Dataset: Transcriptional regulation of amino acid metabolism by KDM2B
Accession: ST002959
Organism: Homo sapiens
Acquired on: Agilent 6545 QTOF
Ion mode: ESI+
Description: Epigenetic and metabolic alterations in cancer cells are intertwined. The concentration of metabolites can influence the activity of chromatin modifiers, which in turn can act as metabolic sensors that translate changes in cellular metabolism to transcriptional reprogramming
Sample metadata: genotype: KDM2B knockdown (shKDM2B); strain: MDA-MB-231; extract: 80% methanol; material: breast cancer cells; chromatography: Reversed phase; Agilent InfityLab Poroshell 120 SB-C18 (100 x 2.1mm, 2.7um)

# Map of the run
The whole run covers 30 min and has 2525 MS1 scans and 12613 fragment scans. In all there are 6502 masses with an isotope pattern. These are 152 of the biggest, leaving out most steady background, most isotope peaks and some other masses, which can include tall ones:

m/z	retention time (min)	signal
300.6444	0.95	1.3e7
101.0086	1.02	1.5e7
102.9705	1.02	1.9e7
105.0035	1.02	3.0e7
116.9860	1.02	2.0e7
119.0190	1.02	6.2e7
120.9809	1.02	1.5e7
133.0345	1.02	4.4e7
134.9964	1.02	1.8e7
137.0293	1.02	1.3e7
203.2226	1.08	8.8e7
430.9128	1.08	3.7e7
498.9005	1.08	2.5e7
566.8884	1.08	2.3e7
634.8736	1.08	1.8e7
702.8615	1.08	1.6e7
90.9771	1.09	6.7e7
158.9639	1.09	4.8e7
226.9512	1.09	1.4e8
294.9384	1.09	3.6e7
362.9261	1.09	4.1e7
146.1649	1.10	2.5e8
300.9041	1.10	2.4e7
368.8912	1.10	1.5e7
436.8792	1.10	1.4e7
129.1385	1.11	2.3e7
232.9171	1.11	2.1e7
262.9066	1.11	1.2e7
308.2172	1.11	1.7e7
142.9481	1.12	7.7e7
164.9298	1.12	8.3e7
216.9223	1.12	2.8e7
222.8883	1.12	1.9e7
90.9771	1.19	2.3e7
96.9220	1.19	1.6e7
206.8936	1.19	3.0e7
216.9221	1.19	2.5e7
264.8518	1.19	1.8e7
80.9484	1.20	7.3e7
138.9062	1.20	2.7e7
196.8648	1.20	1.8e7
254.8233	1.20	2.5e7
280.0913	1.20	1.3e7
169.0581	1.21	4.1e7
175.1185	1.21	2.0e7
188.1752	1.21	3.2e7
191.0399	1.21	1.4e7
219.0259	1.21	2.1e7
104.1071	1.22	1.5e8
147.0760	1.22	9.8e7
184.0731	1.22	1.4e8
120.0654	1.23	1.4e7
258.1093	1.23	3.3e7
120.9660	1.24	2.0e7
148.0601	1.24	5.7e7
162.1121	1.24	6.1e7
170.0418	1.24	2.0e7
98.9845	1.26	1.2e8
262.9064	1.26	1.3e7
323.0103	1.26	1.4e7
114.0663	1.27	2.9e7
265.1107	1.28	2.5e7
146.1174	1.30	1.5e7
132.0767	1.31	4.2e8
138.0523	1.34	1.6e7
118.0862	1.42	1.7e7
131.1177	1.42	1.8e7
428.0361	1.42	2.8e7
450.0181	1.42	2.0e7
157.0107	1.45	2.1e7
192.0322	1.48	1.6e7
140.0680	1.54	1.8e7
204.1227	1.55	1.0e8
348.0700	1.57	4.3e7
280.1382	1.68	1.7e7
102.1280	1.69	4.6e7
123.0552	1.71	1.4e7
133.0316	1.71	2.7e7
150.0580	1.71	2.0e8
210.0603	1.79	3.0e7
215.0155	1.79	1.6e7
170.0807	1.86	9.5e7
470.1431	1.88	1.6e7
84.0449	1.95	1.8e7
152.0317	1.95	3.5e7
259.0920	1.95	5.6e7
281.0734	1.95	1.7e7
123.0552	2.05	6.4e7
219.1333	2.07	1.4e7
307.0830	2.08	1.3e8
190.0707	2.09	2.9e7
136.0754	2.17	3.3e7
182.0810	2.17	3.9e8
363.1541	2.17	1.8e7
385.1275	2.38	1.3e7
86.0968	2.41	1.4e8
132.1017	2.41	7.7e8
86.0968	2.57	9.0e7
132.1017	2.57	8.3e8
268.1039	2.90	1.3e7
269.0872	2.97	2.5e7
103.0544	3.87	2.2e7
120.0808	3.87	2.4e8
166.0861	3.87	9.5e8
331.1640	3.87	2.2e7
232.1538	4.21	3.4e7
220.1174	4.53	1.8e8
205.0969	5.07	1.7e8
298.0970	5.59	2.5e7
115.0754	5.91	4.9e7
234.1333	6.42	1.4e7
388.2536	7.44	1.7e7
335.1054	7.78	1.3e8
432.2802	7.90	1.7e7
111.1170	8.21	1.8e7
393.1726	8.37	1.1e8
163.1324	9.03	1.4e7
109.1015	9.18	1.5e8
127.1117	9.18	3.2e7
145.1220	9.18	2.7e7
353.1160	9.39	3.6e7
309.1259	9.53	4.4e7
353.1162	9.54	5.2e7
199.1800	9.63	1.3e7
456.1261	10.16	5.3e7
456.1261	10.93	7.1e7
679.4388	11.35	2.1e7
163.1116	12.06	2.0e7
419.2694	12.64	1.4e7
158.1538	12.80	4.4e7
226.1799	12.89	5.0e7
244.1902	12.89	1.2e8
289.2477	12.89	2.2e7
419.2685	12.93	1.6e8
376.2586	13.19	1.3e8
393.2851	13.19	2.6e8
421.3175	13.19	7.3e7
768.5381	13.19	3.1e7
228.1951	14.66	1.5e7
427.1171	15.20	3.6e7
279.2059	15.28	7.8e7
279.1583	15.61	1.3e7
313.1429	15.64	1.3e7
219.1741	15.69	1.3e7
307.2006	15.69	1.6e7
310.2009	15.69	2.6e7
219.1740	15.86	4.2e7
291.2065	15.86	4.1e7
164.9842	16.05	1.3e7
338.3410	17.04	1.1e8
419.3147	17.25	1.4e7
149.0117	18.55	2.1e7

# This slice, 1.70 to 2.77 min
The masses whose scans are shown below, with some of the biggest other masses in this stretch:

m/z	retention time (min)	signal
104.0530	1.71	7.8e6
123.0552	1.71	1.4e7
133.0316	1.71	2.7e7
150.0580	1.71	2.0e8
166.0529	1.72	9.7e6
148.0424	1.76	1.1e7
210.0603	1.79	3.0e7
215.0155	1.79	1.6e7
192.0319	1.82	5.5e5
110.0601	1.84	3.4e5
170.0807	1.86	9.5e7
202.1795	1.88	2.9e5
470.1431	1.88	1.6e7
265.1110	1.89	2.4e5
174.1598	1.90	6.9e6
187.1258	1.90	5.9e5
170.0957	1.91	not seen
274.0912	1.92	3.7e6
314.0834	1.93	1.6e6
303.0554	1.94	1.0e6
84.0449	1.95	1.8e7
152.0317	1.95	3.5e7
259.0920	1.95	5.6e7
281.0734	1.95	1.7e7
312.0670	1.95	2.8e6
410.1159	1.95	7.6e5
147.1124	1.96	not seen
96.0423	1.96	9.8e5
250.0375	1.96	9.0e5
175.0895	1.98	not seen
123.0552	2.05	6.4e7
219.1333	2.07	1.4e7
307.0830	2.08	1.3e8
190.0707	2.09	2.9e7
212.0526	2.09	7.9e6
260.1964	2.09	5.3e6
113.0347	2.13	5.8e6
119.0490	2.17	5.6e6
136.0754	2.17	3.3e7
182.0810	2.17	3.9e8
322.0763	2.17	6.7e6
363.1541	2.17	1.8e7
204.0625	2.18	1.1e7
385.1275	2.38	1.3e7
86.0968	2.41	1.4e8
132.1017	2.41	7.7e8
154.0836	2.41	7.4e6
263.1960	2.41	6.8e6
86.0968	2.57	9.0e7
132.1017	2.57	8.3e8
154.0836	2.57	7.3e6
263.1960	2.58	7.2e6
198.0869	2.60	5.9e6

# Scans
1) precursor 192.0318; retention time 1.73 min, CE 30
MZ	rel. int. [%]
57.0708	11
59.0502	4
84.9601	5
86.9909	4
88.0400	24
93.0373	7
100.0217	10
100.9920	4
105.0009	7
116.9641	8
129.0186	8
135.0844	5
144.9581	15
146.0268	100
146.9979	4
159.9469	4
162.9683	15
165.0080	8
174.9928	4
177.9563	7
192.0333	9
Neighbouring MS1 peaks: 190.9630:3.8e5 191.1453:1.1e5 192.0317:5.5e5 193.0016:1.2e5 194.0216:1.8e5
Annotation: Likely formula C6H9NO4S ([M+H]+, ion C6H10NO4S+). Likely class: Carboxylic acids and derivatives.
Annotated peaks:
57.0708 C4H9+
59.0502 C3H7O+
86.9909 C3H3OS+
88.0400 C3H6NO2+
93.0373 C3H9OS+ (C3HNO3 lost)
100.0217 C4H6NS+ (C2H4O4 lost)
105.0009 C3H5O2S+ (C3H5NO2 lost)
116.9641 C3HO3S+ (C3H9NO lost)
129.0186 C5H5O4+ (CH5NS lost)
146.0268 C5H8NO2S+ (CH2O2 lost)
192.0333 precursor
Possible structures for C6H9NO4S [M+H]+ (probability):
2-methyl-1,3-thiazolidine-2,4-dicarboxylic acid, CC1(C(=O)O)NC(C(=O)O)CS1, p=0.29
thiomorpholine-3,5-dicarboxylic acid, O=C(O)C1CSCC(C(=O)O)N1, p=0.06
2-(carboxymethyl)-1,3-thiazolidine-4-carboxylic acid, O=C(O)CC1NC(C(=O)O)CS1, p=0.06
something else, p=0.59

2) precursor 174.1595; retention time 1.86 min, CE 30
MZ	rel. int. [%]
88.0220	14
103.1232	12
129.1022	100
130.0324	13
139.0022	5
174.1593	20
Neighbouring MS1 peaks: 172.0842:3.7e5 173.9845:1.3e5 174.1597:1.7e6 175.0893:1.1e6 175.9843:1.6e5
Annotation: Best ion formula, uncertain: C8H20N3O+. The call may need more than this one scan.
Annotated peaks:
103.1232 C5H15N2+ (C3H5NO lost)
129.1022 C6H13N2O+ (C2H7N lost)
174.1593 precursor
Possible structures for C8H19N3O [M+H]+ (probability):
1-[3-(dimethylamino)propyl]-3-ethylurea, CCNC(=O)NCCCN(C)C, p=0.14
something else, p=0.86

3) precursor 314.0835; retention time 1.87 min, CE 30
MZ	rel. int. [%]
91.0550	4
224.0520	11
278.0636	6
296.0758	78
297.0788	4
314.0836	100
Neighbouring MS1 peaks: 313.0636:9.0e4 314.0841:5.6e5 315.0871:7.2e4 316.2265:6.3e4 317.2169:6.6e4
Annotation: Precursor loses H2O to 296.0758. Formula candidates: C11H17NNaO8+ 0.78; C17H16NO3S+ 0.22. Top candidate: [M+Na]+ of C11H17NO8. Assuming C11H17NNaO8+: peaks explained: 296.0758 C11H15NNaO7+, 91.0550 C7H7+.

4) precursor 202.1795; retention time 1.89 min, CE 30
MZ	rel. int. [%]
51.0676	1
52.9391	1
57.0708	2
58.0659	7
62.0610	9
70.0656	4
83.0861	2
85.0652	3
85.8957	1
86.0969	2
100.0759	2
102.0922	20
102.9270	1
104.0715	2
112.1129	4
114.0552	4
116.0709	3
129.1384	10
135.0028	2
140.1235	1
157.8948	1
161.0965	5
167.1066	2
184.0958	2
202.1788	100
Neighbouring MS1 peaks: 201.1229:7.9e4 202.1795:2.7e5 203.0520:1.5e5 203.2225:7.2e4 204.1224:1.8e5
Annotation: Fragments with one fitting formula: 116.0709 C5H10NO2+, 112.1129 C7H14N+, 104.0715 C4H10NO2+, 100.0759 C5H10NO+, 86.0969 C5H12N+, 85.0652 C5H9O+, 83.0861 C6H11+, 70.0656 C4H8N+.

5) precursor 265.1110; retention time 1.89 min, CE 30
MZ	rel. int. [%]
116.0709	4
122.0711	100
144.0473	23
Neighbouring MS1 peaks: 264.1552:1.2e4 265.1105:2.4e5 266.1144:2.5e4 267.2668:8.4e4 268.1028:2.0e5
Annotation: Ion formula C12H17N4OS+; adduct and structure open. Likely class: Diazines.
Annotated peaks:
122.0711 C6H8N3+
144.0473 C6H10NOS+

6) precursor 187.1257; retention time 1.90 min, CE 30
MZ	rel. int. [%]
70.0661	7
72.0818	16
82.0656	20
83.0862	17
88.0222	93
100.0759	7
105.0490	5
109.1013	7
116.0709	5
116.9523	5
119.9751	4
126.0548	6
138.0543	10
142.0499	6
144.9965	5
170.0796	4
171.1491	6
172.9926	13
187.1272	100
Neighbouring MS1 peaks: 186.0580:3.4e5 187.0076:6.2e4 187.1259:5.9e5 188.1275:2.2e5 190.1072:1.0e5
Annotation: Fragments with one fitting formula: 109.1013 C8H13+, 83.0862 C6H11+, 82.0656 C5H8N+.

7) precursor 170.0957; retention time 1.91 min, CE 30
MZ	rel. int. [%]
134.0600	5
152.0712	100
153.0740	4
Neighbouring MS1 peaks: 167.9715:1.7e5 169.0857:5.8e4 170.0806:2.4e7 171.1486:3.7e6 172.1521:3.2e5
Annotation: Ion formula C12H12N+; adduct and structure open. Much of the strong signal is not assigned to this ion.

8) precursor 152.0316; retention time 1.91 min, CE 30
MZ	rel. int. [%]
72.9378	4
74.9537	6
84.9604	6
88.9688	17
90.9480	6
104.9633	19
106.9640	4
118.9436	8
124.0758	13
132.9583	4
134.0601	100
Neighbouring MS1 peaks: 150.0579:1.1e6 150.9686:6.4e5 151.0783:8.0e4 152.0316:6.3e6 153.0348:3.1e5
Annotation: Likely inorganic or metal-containing ion.

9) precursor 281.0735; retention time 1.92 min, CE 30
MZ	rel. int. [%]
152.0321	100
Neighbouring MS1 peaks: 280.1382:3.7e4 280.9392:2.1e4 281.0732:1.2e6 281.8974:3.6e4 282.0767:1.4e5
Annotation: Best ion formula, uncertain: C10H14N2NaO6+.
Annotated peaks:
152.0321 C5H7NNaO3+

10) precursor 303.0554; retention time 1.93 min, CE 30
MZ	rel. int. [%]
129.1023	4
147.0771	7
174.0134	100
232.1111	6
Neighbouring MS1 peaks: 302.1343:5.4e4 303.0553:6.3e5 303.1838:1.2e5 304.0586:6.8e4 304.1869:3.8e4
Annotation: Appears at about the same time as scan 9, and the two masses fit one molecule, C10H14N2O6, as [M+Na]+ there and [M+2Na-H]+ here. From this scan alone: Precursor loses C5H7NO3 to 174.0134.

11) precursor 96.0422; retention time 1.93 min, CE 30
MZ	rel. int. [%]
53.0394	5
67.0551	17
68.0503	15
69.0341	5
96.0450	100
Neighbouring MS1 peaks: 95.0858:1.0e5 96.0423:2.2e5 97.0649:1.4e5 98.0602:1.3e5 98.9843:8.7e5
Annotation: Best ion formula, uncertain: C5H6NO+.
Annotated peaks:
53.0394 C4H5+ (HNCO lost)
68.0503 C4H6N+ (CO lost)
69.0341 C4H5O+ (HCN lost)
96.0450 precursor
Possible structures for C5H5NO [M+H]+ (probability):
1H-Pyrrole-2-carbaldehyde, O=Cc1ccc[nH]1, p=0.13
2-methyl-4-oxobut-2-enenitrile, CC(C#N)=CC=O, p=0.03
something else, p=0.84

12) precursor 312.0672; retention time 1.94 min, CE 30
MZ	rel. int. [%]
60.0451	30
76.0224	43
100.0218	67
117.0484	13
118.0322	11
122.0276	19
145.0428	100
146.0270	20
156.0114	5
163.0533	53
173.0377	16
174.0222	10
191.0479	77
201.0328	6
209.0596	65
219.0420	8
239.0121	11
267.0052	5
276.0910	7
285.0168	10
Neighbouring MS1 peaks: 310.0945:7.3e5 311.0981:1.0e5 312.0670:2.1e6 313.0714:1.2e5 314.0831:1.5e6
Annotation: Likely Cys-Ser-Cys, NC(CS)C(=O)NC(CO)C(=O)NC(CS)C(=O)O or a close isomer (C9H17N3O5S2, [M+H]+).
Annotated peaks:
60.0451 C2H6NO+
76.0224 C2H6NS+
100.0218 C4H6NS+
117.0484 C4H9N2S+
118.0322 C4H8NOS+
122.0276 C3H8NO2S+
145.0428 C5H9N2OS+
146.0270 C5H8NO2S+
156.0114 C6H6NO2S+
163.0533 C5H11N2O2S+
173.0377 C6H9N2O2S+
174.0222 C6H8NO3S+
201.0328 C7H9N2O3S+
209.0596 C6H13N2O4S+

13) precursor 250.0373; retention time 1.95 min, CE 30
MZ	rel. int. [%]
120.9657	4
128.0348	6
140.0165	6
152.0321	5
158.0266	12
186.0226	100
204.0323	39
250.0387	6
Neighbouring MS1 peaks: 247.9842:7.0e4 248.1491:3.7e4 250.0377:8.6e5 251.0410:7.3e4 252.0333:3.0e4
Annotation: Likely formula C8H11NO6S ([M+H]+, ion C8H12NO6S+). Likely class: Carboxylic acids and derivatives.
Annotated peaks:
128.0348 C5H6NO3+
140.0165 C6H6NOS+
158.0266 C6H8NO2S+ (C2H4O4 lost)
186.0226 C7H8NO3S+ (CH2O2 + H2O lost)
204.0323 C7H10NO4S+ (CH2O2 lost)
250.0387 precursor
Possible structures for C8H11NO6S [M+H]+ (probability):
2-(2-carboxyethyl)-1,3-thiazolidine-2,4-dicarboxylic acid, O=C(O)CCC1(C(=O)O)NC(C(=O)O)CS1, p=0.37
something else, p=0.63

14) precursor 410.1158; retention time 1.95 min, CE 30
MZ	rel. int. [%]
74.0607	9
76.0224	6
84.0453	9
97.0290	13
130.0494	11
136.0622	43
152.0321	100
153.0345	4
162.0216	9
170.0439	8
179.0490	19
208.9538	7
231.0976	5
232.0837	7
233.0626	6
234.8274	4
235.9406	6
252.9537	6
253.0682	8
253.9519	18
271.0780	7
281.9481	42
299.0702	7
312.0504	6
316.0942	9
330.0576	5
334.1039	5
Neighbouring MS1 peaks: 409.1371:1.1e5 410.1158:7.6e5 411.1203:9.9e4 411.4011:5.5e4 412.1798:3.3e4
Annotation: Fragments with one fitting formula: 136.0622 C5H6N5+, 97.0290 C5H5O2+, 74.0607 C3H8NO+.

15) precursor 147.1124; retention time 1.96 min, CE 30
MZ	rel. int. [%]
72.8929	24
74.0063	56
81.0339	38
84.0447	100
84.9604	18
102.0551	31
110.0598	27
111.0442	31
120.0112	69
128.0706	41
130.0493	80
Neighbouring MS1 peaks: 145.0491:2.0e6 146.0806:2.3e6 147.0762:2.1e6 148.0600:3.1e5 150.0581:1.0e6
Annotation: Ion formula C6H15N2O2+; adduct and structure open. Much of the strong signal is not assigned to this ion.

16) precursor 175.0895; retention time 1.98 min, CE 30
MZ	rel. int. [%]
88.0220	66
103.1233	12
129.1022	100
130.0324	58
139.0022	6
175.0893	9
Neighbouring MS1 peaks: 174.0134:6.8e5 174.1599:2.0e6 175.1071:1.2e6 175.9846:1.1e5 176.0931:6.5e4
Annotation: Ion formula C7H15N2OS+; adduct and structure open.
Annotated peaks:
88.0220 C3H6NS+ (C4H9NO lost)
103.1233 C5H15N2+ (C2OS lost)
129.1022 C6H13N2O+ (CH2S lost)
130.0324 C5H8NOS+ (C2H7N lost)
175.0893 precursor
Possible structures for C7H14N2OS [M+H]+ (probability):
N,N-dimethylmorpholine-4-carbothioamide, CN(C)C(=S)N1CCOCC1, p=0.06
S-(2-aminoethyl) pyrrolidine-2-carbothioate, NCCSC(=O)C1CCCN1, p=0.04
something else, p=0.90

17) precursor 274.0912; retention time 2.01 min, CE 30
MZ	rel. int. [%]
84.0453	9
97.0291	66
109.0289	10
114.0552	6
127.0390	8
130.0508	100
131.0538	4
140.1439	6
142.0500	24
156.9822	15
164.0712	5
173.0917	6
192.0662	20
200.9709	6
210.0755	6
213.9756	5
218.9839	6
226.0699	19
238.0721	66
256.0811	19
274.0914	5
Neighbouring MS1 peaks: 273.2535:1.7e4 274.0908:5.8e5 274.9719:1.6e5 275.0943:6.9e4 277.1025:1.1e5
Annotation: Ion formula C11H16NO7+; adduct and structure open. Likely class: Carboxylic acids and derivatives.
Annotated peaks:
84.0453 C4H6NO+
97.0291 C5H5O2+
109.0289 C6H5O2+
114.0552 C5H8NO2+
127.0390 C6H7O3+
130.0508 C5H8NO3+
142.0500 C6H8NO3+
164.0712 C9H10NO2+
192.0662 C10H10NO3+
238.0721 C11H12NO5+ (2 H2O lost)
274.0914 precursor
Possible structures for C11H17NO8 [M+H-H2O]+ (probability):
N-Fructosyl pyroglutamate, O=C(O)C1CCC(=O)N1CC1(O)OC(CO)C(O)C1O, p=0.12
O=C(O)C1CCC(=O)N1CC1(O)OCC(O)C(O)C1O, p=0.07
O=C(CN1C(=O)CCC1C(=O)O)C(O)C(O)C(O)CO, p=0.04
something else, p=0.77

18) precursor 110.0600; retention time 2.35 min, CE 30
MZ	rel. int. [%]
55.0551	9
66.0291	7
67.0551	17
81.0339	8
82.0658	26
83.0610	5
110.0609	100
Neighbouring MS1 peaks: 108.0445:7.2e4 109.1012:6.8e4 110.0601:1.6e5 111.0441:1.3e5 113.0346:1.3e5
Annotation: Best ion formula, uncertain: C6H8NO+.
Annotated peaks:
55.0551 C4H7+ (C2HNO lost)
67.0551 C5H7+ (HNCO lost)
81.0339 C5H5O+ (CH3N lost)
82.0658 C5H8N+ (CO lost)
110.0609 precursor

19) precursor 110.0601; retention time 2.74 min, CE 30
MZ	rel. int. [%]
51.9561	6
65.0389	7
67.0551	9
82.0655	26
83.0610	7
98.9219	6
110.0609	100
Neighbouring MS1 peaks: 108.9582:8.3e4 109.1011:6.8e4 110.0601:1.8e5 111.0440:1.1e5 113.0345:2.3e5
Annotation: Best ion formula, uncertain: C6H8NO+.
Annotated peaks:
65.0389 C5H5+ (CH3NO lost)
67.0551 C5H7+ (HNCO lost)
82.0655 C5H8N+ (CO lost)
110.0609 precursor

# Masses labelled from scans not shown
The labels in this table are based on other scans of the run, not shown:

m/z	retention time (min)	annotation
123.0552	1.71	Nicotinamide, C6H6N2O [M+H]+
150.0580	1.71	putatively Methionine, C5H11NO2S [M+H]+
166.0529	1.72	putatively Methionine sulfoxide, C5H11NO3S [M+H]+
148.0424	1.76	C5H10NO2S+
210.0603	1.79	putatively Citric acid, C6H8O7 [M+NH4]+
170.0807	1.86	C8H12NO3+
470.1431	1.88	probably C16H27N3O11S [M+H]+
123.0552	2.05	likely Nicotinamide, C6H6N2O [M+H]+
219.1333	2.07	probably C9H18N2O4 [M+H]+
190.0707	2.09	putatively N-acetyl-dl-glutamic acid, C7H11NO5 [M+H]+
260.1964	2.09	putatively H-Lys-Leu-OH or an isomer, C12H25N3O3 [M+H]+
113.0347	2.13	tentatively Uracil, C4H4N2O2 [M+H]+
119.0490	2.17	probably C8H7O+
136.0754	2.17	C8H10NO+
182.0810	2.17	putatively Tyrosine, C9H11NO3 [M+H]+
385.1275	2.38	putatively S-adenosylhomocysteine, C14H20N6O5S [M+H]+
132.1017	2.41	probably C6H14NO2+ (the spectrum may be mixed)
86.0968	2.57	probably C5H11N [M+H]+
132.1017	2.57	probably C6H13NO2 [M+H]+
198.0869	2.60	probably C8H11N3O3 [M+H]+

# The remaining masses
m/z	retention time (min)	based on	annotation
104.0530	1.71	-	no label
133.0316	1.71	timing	probably [M+H-NH3]+ of the molecule that gives 150.0580 (putatively Methionine)
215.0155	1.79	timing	probably [M+Na]+ of the molecule that gives 210.0603 (putatively Citric acid)
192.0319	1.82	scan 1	probably C6H9NO4S [M+H]+
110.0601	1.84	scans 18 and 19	tentatively C6H8NO+
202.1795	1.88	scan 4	no label
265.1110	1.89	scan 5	C12H17N4OS+
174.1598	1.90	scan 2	tentatively C8H20N3O+
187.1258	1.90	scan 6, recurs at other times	no label (perhaps background, or a peak's tail)
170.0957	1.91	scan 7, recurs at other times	probably C12H12N+ (the spectrum may be mixed) (not in the survey scan, so doubtful) (perhaps background, or a peak's tail)
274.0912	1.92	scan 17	C11H16NO7+
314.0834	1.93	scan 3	no label
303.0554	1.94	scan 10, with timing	probably [M+2Na-H]+ of the molecule that gives 281.0734 (tentatively C10H14N2O6)
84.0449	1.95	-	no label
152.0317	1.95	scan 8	probably an inorganic or metal-containing ion
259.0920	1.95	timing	probably [M+H]+ of the molecule that gives 281.0734 (tentatively C10H14N2O6)
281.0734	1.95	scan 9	tentatively C10H14N2NaO6+, which with 259.0920 and 303.0554 fits [M+Na]+ of C10H14N2O6
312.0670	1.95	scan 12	likely Cys-Ser-Cys or an isomer, C9H17N3O5S2 [M+H]+
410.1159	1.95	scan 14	no label
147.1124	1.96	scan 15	probably C6H15N2O2+ (the spectrum may be mixed) (not in the survey scan, so doubtful)
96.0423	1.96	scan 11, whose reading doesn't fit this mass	no label
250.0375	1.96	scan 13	probably C8H11NO6S [M+H]+
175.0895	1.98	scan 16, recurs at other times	C7H15N2OS+ (not in the survey scan, so doubtful) (perhaps background, or a peak's tail)
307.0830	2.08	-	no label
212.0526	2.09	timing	probably [M+Na]+ of the molecule that gives 190.0707 (putatively N-acetyl-dl-glutamic acid)
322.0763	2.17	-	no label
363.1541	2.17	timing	probably [2M+H]+ of the molecule that gives 182.0810 (putatively Tyrosine)
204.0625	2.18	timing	probably [M+Na]+ of the molecule that gives 182.0810 (putatively Tyrosine)
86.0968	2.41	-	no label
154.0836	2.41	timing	probably [M+Na]+ of the molecule that gives 132.1017 (C6H13NO2)
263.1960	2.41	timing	probably [2M+H]+ of the molecule that gives 132.1017 (C6H13NO2)
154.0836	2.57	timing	probably [M+Na]+ of the molecule that gives 132.1017 (C6H13NO2)
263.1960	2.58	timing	probably [2M+H]+ of the molecule that gives 132.1017 (C6H13NO2)

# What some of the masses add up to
- At 1.71 min, 2 masses probably come from one molecule, putatively Methionine (C5H11NO2S): 150.0580 [M+H]+ and 133.0316 [M+H-NH3]+.
- At 1.79 min, 2 masses probably come from one molecule, putatively Citric acid (C6H8O7): 210.0603 [M+NH4]+ and 215.0155 [M+Na]+.
- At 1.95 min, 3 masses probably come from one molecule, C10H14N2O6: 281.0734 [M+Na]+, 259.0920 [M+H]+ and 303.0554 [M+2Na-H]+.
- At 2.09 min, 2 masses probably come from one molecule, putatively N-acetyl-dl-glutamic acid (C7H11NO5): 190.0707 [M+H]+ and 212.0526 [M+Na]+.
- At 2.17 min, 3 masses probably come from one molecule, putatively Tyrosine (C9H11NO3): 182.0810 [M+H]+, 204.0625 [M+Na]+ and 363.1541 [2M+H]+.
- At 2.41 min, 3 masses probably come from one molecule, C6H13NO2: 132.1017 [M+H]+, 154.0836 [M+Na]+ and 263.1960 [2M+H]+.
- At 2.57 min, 3 masses probably come from one molecule, C6H13NO2: 132.1017 [M+H]+, 154.0836 [M+Na]+ and 263.1960 [2M+H]+.